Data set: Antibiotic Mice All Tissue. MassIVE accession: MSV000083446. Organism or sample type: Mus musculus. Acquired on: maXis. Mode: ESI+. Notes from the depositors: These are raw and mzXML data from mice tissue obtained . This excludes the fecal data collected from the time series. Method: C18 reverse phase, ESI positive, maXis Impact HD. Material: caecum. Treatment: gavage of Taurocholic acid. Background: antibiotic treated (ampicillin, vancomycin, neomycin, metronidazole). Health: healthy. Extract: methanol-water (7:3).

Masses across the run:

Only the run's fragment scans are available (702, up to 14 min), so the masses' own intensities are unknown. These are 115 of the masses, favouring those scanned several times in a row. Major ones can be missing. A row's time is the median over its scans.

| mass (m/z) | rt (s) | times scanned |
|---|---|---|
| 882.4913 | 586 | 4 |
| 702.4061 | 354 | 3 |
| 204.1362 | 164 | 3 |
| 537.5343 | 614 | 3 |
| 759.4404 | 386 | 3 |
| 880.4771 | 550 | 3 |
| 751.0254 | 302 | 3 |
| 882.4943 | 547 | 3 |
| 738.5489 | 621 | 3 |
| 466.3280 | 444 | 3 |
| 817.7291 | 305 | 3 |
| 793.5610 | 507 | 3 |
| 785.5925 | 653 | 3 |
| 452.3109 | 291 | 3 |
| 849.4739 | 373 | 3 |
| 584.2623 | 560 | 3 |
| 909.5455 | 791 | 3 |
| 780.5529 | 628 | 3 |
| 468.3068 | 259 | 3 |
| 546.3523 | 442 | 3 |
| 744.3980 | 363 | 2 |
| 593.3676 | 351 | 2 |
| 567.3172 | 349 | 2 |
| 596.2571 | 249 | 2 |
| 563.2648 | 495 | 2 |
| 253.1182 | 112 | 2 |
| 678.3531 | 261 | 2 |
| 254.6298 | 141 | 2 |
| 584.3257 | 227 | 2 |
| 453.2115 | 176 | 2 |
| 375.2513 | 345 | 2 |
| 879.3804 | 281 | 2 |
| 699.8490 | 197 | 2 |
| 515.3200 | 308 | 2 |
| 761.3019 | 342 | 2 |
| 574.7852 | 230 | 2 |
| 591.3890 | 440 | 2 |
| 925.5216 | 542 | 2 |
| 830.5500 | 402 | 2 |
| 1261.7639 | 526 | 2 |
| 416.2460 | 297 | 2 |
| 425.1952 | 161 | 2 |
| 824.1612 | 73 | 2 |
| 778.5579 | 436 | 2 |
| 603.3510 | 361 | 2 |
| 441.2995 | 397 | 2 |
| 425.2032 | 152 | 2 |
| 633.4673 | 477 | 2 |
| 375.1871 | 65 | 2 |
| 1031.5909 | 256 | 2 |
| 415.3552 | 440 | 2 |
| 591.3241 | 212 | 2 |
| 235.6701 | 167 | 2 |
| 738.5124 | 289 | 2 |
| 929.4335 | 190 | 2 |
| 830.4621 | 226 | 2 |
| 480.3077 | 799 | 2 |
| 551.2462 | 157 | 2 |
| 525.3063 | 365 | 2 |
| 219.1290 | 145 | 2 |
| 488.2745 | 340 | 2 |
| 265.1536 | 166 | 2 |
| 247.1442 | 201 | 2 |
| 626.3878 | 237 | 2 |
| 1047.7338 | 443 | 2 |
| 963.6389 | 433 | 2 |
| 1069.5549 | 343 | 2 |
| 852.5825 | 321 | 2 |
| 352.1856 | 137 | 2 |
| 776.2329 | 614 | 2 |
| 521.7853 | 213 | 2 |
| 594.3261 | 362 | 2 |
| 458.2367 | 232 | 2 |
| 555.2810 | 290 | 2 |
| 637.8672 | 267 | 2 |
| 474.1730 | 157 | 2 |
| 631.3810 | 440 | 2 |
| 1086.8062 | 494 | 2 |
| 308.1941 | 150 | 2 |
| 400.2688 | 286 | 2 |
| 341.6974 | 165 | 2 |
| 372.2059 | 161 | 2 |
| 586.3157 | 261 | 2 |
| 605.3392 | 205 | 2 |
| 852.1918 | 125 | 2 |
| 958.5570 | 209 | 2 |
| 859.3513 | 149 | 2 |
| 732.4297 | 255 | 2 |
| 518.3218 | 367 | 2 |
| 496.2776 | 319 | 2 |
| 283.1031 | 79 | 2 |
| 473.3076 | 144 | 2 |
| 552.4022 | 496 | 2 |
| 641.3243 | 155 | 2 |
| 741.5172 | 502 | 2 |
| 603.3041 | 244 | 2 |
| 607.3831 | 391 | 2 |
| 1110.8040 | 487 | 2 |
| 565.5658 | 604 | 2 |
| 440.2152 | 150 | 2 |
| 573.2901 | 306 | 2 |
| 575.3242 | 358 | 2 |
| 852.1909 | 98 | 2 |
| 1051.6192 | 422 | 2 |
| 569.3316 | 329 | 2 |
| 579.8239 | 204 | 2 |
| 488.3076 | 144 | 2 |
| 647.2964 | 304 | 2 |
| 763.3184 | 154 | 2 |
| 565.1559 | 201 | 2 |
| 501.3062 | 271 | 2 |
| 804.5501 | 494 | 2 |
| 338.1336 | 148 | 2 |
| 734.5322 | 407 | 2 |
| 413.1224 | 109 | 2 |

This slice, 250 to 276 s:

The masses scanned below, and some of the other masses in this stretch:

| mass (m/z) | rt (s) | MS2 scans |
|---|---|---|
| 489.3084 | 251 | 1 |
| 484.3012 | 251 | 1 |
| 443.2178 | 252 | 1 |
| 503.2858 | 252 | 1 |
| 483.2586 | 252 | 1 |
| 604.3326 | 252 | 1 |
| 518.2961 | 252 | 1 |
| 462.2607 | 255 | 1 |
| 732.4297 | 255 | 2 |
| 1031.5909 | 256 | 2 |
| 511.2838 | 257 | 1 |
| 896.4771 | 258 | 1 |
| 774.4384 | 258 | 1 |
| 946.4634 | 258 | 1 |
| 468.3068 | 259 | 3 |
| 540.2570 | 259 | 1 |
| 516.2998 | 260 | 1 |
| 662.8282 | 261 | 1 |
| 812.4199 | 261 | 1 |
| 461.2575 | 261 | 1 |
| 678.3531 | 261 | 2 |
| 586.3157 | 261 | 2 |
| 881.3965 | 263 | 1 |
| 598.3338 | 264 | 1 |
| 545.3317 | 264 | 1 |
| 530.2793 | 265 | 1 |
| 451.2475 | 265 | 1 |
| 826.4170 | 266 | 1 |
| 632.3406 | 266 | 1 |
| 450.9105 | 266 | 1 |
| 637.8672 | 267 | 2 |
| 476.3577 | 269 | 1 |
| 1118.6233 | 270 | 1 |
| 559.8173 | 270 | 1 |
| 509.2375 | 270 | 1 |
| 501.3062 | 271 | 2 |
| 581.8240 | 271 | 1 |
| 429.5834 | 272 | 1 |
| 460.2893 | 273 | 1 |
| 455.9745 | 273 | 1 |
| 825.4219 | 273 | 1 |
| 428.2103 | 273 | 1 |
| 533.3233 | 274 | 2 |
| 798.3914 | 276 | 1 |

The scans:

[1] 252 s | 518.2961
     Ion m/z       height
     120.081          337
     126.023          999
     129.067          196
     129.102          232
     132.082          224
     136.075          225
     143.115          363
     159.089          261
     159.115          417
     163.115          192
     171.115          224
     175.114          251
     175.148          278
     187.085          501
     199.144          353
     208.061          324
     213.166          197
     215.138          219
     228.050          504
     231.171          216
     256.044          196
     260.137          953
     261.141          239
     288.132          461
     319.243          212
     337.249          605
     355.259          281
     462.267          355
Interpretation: By mass alone: 132.082 C9H10N+.

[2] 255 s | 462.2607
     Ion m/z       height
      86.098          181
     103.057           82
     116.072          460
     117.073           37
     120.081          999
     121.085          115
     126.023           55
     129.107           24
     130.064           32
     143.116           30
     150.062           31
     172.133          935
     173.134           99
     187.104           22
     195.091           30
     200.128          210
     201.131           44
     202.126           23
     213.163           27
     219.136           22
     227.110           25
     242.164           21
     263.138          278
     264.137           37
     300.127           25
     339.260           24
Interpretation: Ion formula probably C24H36N3O6+. Confidence 0.57.
Annotated peaks:
m/z 116.072 C5H10NO2+
m/z 172.133 C9H18NO2+
m/z 200.128 C10H18NO3+
m/z 263.138 C14H19N2O3+

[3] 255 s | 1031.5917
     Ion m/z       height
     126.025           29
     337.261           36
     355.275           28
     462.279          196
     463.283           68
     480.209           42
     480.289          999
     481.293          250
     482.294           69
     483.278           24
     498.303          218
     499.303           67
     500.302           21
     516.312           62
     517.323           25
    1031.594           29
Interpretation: Ion formula probably C52H91N2O14S2+. Confidence 0.76.

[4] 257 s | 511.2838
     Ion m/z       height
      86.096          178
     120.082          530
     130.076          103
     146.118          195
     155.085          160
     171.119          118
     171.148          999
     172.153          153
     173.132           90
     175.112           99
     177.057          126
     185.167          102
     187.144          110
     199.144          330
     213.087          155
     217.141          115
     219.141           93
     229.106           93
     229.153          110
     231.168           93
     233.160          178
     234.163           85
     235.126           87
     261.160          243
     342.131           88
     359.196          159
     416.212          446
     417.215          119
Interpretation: By mass alone: 155.085 C12H11+, 146.118 C7H16NO2+, 86.096 C5H12N+. Commonly read as 86.096 (leucine or isoleucine immonium), though other structures fit.

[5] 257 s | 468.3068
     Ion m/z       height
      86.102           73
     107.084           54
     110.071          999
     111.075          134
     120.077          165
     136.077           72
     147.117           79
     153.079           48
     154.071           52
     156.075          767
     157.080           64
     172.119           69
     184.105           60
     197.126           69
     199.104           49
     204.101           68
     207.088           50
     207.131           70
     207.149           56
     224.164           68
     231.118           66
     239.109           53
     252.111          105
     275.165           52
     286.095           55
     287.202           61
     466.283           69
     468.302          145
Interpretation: Ion formula probably C24H42N3O6+. A better scan would help confirm this. Confidence 0.83.
Annotated peaks:
m/z 107.084 C8H11+
m/z 110.071 C5H8N3+
m/z 147.117 C11H15+
m/z 154.071 C4H12NO5+
m/z 156.075 C6H10N3O2+
m/z 204.101 C12H14NO2+
m/z 207.149 C12H19N2O+
m/z 224.164 C13H22NO2+
m/z 231.118 C18H15+
m/z 252.111 C15H14N3O+
m/z 275.165 C17H23O3+
m/z 287.202 C19H27O2+
m/z 468.302 C24H42N3O6+ (precursor)

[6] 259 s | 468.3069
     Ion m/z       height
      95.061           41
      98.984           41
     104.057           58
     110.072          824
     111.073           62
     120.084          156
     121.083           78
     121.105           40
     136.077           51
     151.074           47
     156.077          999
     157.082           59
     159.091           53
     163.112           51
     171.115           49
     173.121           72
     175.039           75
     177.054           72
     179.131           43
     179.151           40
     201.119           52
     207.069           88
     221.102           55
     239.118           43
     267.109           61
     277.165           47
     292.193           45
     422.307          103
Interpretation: Ion C24H42N3O6+, likely [M+H]+ of C24H41N3O6; structure open. A better scan would help confirm this. Confidence 0.71.
Annotated peaks:
m/z 95.061 C5H7N2+
m/z 110.072 C5H8N3+
m/z 156.077 C6H10N3O2+
m/z 159.091 C10H11N2+
m/z 163.112 C11H15O+
m/z 171.115 C13H15+
m/z 175.039 C10H7O3+
m/z 177.054 C10H9O3+
m/z 221.102 C9H17O6+
m/z 239.118 C15H15N2O+
m/z 277.165 C13H25O6+

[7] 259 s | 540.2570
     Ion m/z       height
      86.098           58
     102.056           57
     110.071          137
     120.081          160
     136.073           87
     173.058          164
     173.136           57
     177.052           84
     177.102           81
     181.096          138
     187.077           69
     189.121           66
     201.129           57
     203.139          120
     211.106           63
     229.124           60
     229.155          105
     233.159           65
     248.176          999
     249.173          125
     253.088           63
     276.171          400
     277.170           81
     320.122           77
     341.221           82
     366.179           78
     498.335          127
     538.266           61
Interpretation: By mass alone: 102.056 C4H8NO2+.

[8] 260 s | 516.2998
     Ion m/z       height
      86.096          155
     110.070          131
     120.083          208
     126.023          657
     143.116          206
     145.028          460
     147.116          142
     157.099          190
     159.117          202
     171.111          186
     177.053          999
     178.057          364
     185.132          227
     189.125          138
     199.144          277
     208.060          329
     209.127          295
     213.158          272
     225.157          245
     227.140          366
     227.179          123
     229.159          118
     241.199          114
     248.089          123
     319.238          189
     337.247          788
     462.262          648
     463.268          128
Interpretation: Likely taurohyocholic acid, CC(CCC(=O)NCCS(=O)(=O)O)C1CCC2C3C(O)C(O)C4CC(O)CCC4(C)C3CCC12C or a close isomer (C26H45NO7S, [M+H]+). Confidence 0.77. Likely class: Steroids and steroid derivatives.
Annotated peaks:
m/z 86.096 C5H12N+
m/z 145.028 C9H5O2+
m/z 147.116 C11H15+
m/z 159.117 C12H15+
m/z 177.053 C10H9O3+
m/z 185.132 C14H17+
m/z 208.060 C10H10NO4+
m/z 227.179 C17H23+
m/z 229.159 C16H21O+
m/z 241.199 C15H29S+
Ranked candidates for C26H45NO7S [M+H]+:
34% taurohyocholic acid, CC(CCC(=O)NCCS(=O)(=O)O)C1CCC2C3C(O)C(O)C4CC(O)CCC4(C)C3CCC12C
15% CC(CCC(=O)NCCS(=O)(=O)O)C1CCC2C3(O)CCC4CC(O)CCC4(C)C3CC(O)C12C
51% none of these

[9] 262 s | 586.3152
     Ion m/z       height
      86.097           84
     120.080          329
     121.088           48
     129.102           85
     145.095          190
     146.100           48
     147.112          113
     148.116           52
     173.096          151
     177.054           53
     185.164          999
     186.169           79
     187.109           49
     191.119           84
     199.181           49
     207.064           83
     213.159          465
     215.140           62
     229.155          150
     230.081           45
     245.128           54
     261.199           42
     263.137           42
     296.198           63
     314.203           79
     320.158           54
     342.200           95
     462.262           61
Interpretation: By mass alone: 147.112 C6H15N2O2+, 86.097 C5H12N+.

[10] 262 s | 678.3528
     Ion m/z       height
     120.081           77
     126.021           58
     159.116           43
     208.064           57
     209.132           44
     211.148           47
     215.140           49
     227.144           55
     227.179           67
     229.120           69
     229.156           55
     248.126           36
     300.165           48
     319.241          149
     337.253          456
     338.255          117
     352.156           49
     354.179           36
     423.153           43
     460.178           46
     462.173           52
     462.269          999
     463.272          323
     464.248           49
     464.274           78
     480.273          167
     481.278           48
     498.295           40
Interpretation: Tentatively CC(CCC(=O)NCCS(=O)(=O)O)C1CCC2C3C(O)CC4CC(OC5OC(CO)C(O)C(O)C5O)CCC4(C)C3CC(O)C12C or a related isomer (C32H55NO12S, [M+H]+). Confidence 0.52. Likely class: Steroids and steroid derivatives.
Annotated peaks:
m/z 126.021 C2H8NO3S+
m/z 159.116 C12H15+
m/z 208.064 C7H14NO4S+
m/z 209.132 C16H17+
m/z 211.148 C16H19+
m/z 227.144 C16H19O+
m/z 227.179 C17H23+
m/z 229.120 C15H17O2+
m/z 300.165 C11H26NO8+
m/z 319.241 C24H31+
m/z 423.153 C14H31O12S+
m/z 460.178 C20H30NO11+
m/z 462.269 C22H40NO9+
m/z 464.248 C21H38NO10+
m/z 480.273 C29H38NO5+
Ranked candidates for C32H55NO12S [M+H]+:
43% CC(CCC(=O)NCCS(=O)(=O)O)C1CCC2C3C(O)CC4CC(OC5OC(CO)C(O)C(O)C5O)CCC4(C)C3CC(O)C12C
57% none of these

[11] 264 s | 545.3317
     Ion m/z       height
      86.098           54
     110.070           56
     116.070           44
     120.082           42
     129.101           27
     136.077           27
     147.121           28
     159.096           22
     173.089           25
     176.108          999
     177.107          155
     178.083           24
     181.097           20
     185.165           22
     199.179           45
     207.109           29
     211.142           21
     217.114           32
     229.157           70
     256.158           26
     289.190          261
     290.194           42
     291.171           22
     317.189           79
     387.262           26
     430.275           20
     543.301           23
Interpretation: Ion C29H45N4O6+, likely [M+H]+ of C29H44N4O6; structure open. Confidence 0.75.
Annotated peaks:
m/z 110.070 C5H8N3+
m/z 116.070 C5H10NO2+
m/z 176.108 C11H14NO+
m/z 199.179 C11H23N2O+
m/z 289.190 C17H25N2O2+

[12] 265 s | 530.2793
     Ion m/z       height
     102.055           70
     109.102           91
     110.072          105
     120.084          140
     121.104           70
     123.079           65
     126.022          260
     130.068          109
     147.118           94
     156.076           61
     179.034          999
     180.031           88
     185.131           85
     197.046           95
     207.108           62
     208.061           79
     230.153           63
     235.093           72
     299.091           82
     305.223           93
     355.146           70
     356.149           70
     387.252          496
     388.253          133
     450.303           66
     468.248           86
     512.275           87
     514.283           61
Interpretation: Ion formula probably C26H44NO8S+. A better scan would help confirm this. Confidence 0.75.
Annotated peaks:
m/z 109.102 C8H13+
m/z 147.118 C11H15+
m/z 179.034 C9H7O4+
m/z 180.031 C5H10NO4S+
m/z 185.131 C14H17+
m/z 197.046 C6H13O5S+
m/z 208.061 C10H10NO4+
m/z 230.153 C15H20NO+
m/z 387.252 C24H35O4+

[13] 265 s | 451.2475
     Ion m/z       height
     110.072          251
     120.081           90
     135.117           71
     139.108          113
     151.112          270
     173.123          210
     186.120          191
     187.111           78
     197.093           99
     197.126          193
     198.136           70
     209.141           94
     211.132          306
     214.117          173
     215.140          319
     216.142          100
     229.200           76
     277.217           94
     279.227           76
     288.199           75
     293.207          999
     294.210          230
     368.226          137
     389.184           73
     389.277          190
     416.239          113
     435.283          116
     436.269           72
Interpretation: By mass alone: 135.117 C10H15+.

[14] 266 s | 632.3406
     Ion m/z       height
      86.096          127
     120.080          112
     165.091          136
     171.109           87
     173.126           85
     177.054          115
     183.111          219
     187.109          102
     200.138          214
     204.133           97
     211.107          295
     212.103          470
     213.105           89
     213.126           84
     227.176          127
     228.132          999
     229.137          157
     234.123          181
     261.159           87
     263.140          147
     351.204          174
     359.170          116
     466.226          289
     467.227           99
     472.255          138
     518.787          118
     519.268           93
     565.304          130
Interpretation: By mass alone: 86.096 C5H12N+.

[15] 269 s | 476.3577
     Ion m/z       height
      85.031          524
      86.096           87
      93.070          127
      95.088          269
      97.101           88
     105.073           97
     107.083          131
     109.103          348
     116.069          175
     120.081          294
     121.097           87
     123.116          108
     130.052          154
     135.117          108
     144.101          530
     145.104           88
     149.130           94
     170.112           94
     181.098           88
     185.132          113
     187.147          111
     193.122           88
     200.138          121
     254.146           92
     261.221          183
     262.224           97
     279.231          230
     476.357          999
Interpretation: By mass alone: 135.117 C10H15+, 123.116 C9H15+, 116.069 C5H10NO2+, 97.101 C7H13+, 93.070 C7H9+, 86.096 C5H12N+. Commonly read as 86.096 (leucine or isoleucine immonium), though other structures fit.

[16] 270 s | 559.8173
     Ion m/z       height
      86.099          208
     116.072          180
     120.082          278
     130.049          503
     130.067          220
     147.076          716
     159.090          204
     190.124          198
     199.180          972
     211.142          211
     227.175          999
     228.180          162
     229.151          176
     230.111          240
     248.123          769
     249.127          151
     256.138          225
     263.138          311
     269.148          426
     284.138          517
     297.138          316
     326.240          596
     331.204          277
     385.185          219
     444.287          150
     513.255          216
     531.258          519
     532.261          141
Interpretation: By mass alone: 130.049 C5H8NO3+.

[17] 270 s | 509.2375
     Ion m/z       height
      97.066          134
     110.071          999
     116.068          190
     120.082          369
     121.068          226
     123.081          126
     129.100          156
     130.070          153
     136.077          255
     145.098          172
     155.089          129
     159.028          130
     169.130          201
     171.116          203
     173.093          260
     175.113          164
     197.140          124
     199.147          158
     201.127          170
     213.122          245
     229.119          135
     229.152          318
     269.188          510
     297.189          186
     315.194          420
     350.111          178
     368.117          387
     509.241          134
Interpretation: By mass alone: 123.081 C8H11O+, 97.066 C6H9O+.

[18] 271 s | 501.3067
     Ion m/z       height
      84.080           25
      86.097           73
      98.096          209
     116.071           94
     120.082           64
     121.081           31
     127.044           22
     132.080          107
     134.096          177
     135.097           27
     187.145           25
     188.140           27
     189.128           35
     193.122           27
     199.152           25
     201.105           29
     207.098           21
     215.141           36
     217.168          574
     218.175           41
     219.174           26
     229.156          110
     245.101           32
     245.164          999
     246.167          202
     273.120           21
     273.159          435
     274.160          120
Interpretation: By mass alone: 134.096 C9H12N+, 132.080 C9H10N+, 116.071 C5H10NO2+, 98.096 C6H12N+, 86.097 C5H12N+.

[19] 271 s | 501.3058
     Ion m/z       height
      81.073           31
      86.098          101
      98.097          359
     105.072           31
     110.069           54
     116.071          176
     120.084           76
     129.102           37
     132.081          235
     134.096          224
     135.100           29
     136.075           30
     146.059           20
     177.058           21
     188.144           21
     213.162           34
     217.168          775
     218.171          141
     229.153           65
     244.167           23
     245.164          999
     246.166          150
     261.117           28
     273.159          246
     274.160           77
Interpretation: By mass alone: 134.096 C9H12N+, 132.081 C9H10N+, 116.071 C5H10NO2+, 98.097 C6H12N+.

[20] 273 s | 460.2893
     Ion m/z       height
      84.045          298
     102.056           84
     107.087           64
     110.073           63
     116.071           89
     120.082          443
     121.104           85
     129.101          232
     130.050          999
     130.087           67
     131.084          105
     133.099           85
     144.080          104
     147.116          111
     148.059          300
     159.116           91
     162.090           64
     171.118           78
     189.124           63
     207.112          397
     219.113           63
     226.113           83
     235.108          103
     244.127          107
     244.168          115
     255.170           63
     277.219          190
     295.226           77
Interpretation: Ion formula probably C23H42NO8+. A better scan would help confirm this. Confidence 0.85.
Annotated peaks:
m/z 84.045 C4H6NO+
m/z 116.071 C5H10NO2+
m/z 130.050 C5H8NO3+
m/z 144.080 C10H10N+
m/z 147.116 C11H15+
m/z 148.059 C5H10NO4+
m/z 159.116 C12H15+
m/z 162.090 C10H12NO+
m/z 171.118 C13H15+
m/z 244.168 C16H22NO+
m/z 295.226 C18H31O3+

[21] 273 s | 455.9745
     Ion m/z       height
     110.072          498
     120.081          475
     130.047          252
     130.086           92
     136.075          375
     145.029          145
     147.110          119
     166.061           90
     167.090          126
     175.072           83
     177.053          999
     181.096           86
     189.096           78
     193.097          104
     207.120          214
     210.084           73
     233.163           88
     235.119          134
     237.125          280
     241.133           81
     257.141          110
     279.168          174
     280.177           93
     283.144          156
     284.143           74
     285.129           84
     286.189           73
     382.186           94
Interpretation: No confident match or formula.

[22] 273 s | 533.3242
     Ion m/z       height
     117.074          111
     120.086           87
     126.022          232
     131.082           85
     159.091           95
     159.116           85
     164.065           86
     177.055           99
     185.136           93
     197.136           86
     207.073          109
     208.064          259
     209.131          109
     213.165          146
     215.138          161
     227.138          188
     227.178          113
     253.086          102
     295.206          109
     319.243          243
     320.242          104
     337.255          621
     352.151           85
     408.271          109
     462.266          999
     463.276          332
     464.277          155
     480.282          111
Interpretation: [M+NH4]+ of C26H45NO7S; best candidate, uncertain: Taurocholic acid, CC(CCC(=O)NCCS(=O)(=O)O)C1CCC2C3C(O)CC4CC(O)CCC4(C)C3CC(O)C12C. Confidence 0.63. Likely class: Steroids and steroid derivatives.
Annotated peaks:
m/z 117.074 C6H13S+
m/z 126.022 C2H8NO3S+
m/z 131.082 C5H11N2O2+
m/z 159.091 C10H11N2+
m/z 159.116 C12H15+
m/z 177.055 C10H9O3+
m/z 185.136 C11H21S+
m/z 197.136 C12H21S+
m/z 208.064 C7H14NO4S+
m/z 213.165 C16H21+
m/z 215.138 C10H19N2O3+
m/z 227.138 C11H19N2O3+
m/z 227.178 C17H23+
m/z 408.271 C23H38NO5+
m/z 462.266 C26H40NO4S+
m/z 463.276 C26H41NO4S+•
Ranked candidates for C26H45NO7S [M+NH4]+:
63% Taurocholic acid, CC(CCC(=O)NCCS(=O)(=O)O)C1CCC2C3C(O)CC4CC(O)CCC4(C)C3CC(O)C12C
11% CC(CCC(=O)NCCS(=O)(=O)O)C1CCC2C3(O)CCC4CC(O)CCC4(C)C3CC(O)C12C
4% CC(CCC(=O)NCCS(=O)(=O)O)C1CCC2C3C(O)CC4CC(O)CCC4(C)C3(O)CCC12C
4% CC(CCC(=O)NCCS(=O)(=O)O)C1CCC2(O)C3C(O)CC4CC(O)CCC4(C)C3CCC12C
4% CC1CC(O)CC2CC(O)C3C(CC(O)C4(C)C(C(C)CCC(=O)NCCS(=O)(=O)O)CCC34)C12
14% none of these

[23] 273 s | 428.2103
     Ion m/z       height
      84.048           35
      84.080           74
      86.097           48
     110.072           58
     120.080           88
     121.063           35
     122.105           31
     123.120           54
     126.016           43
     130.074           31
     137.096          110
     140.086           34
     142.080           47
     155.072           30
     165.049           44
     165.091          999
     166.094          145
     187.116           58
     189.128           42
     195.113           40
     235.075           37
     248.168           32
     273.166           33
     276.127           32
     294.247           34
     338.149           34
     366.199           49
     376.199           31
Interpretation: Ion formula probably C21H34NO6S+. Confidence 0.87. Likely class: Benzopyrans.
Annotated peaks:
m/z 84.080 C5H10N+
m/z 86.097 C5H12N+
m/z 137.096 C9H13O+
m/z 165.091 C10H13O2+
m/z 187.116 C10H19OS+
m/z 189.128 C13H17O+

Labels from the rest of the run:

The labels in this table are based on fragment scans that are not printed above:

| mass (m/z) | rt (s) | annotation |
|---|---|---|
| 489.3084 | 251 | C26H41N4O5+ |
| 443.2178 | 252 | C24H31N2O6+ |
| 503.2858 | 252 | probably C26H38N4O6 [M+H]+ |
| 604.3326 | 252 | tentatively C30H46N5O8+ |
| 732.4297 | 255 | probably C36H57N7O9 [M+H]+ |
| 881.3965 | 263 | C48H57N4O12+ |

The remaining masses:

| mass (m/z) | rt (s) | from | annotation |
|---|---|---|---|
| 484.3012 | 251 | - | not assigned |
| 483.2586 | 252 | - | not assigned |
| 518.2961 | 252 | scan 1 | not assigned |
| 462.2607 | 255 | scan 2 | tentatively C24H36N3O6+ |
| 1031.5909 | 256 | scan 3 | tentatively C52H91N2O14S2+ |
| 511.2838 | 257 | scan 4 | not assigned |
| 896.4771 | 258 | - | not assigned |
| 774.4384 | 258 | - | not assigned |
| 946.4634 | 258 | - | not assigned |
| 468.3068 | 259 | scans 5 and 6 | probably C24H41N3O6 [M+H]+ |
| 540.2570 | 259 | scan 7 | not assigned |
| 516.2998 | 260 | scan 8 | likely taurohyocholic acid or an isomer, C26H45NO7S [M+H]+ |
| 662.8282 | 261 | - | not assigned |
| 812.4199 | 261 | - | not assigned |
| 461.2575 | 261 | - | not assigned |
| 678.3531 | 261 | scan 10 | tentatively CC(CCC(=O)NCCS(=O)(=O)O)C1CCC2C3C(O)CC4CC(OC5OC(CO)C(O)C(O)C5O)CCC4(C)C3CC(O)C12C or an isomer, C32H55NO12S [M+H]+ |
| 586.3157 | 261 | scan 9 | not assigned |
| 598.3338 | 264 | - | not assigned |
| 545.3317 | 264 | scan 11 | probably C29H44N4O6 [M+H]+ |
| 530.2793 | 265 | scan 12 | tentatively C26H44NO8S+ |
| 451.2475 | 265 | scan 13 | not assigned |
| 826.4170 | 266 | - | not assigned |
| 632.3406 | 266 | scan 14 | not assigned |
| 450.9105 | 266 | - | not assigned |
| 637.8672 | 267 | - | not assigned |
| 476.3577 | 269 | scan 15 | not assigned |
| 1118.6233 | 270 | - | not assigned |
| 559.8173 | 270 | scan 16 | not assigned |
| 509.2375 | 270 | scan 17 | not assigned |
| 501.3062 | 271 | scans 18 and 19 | not assigned |
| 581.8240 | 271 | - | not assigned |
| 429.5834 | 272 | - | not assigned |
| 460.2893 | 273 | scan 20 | tentatively C23H42NO8+ |
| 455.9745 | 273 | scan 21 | not assigned |
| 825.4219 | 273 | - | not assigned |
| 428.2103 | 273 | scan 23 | tentatively C21H34NO6S+ |
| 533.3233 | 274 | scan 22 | tentatively Taurocholic acid, C26H45NO7S [M+NH4]+ |
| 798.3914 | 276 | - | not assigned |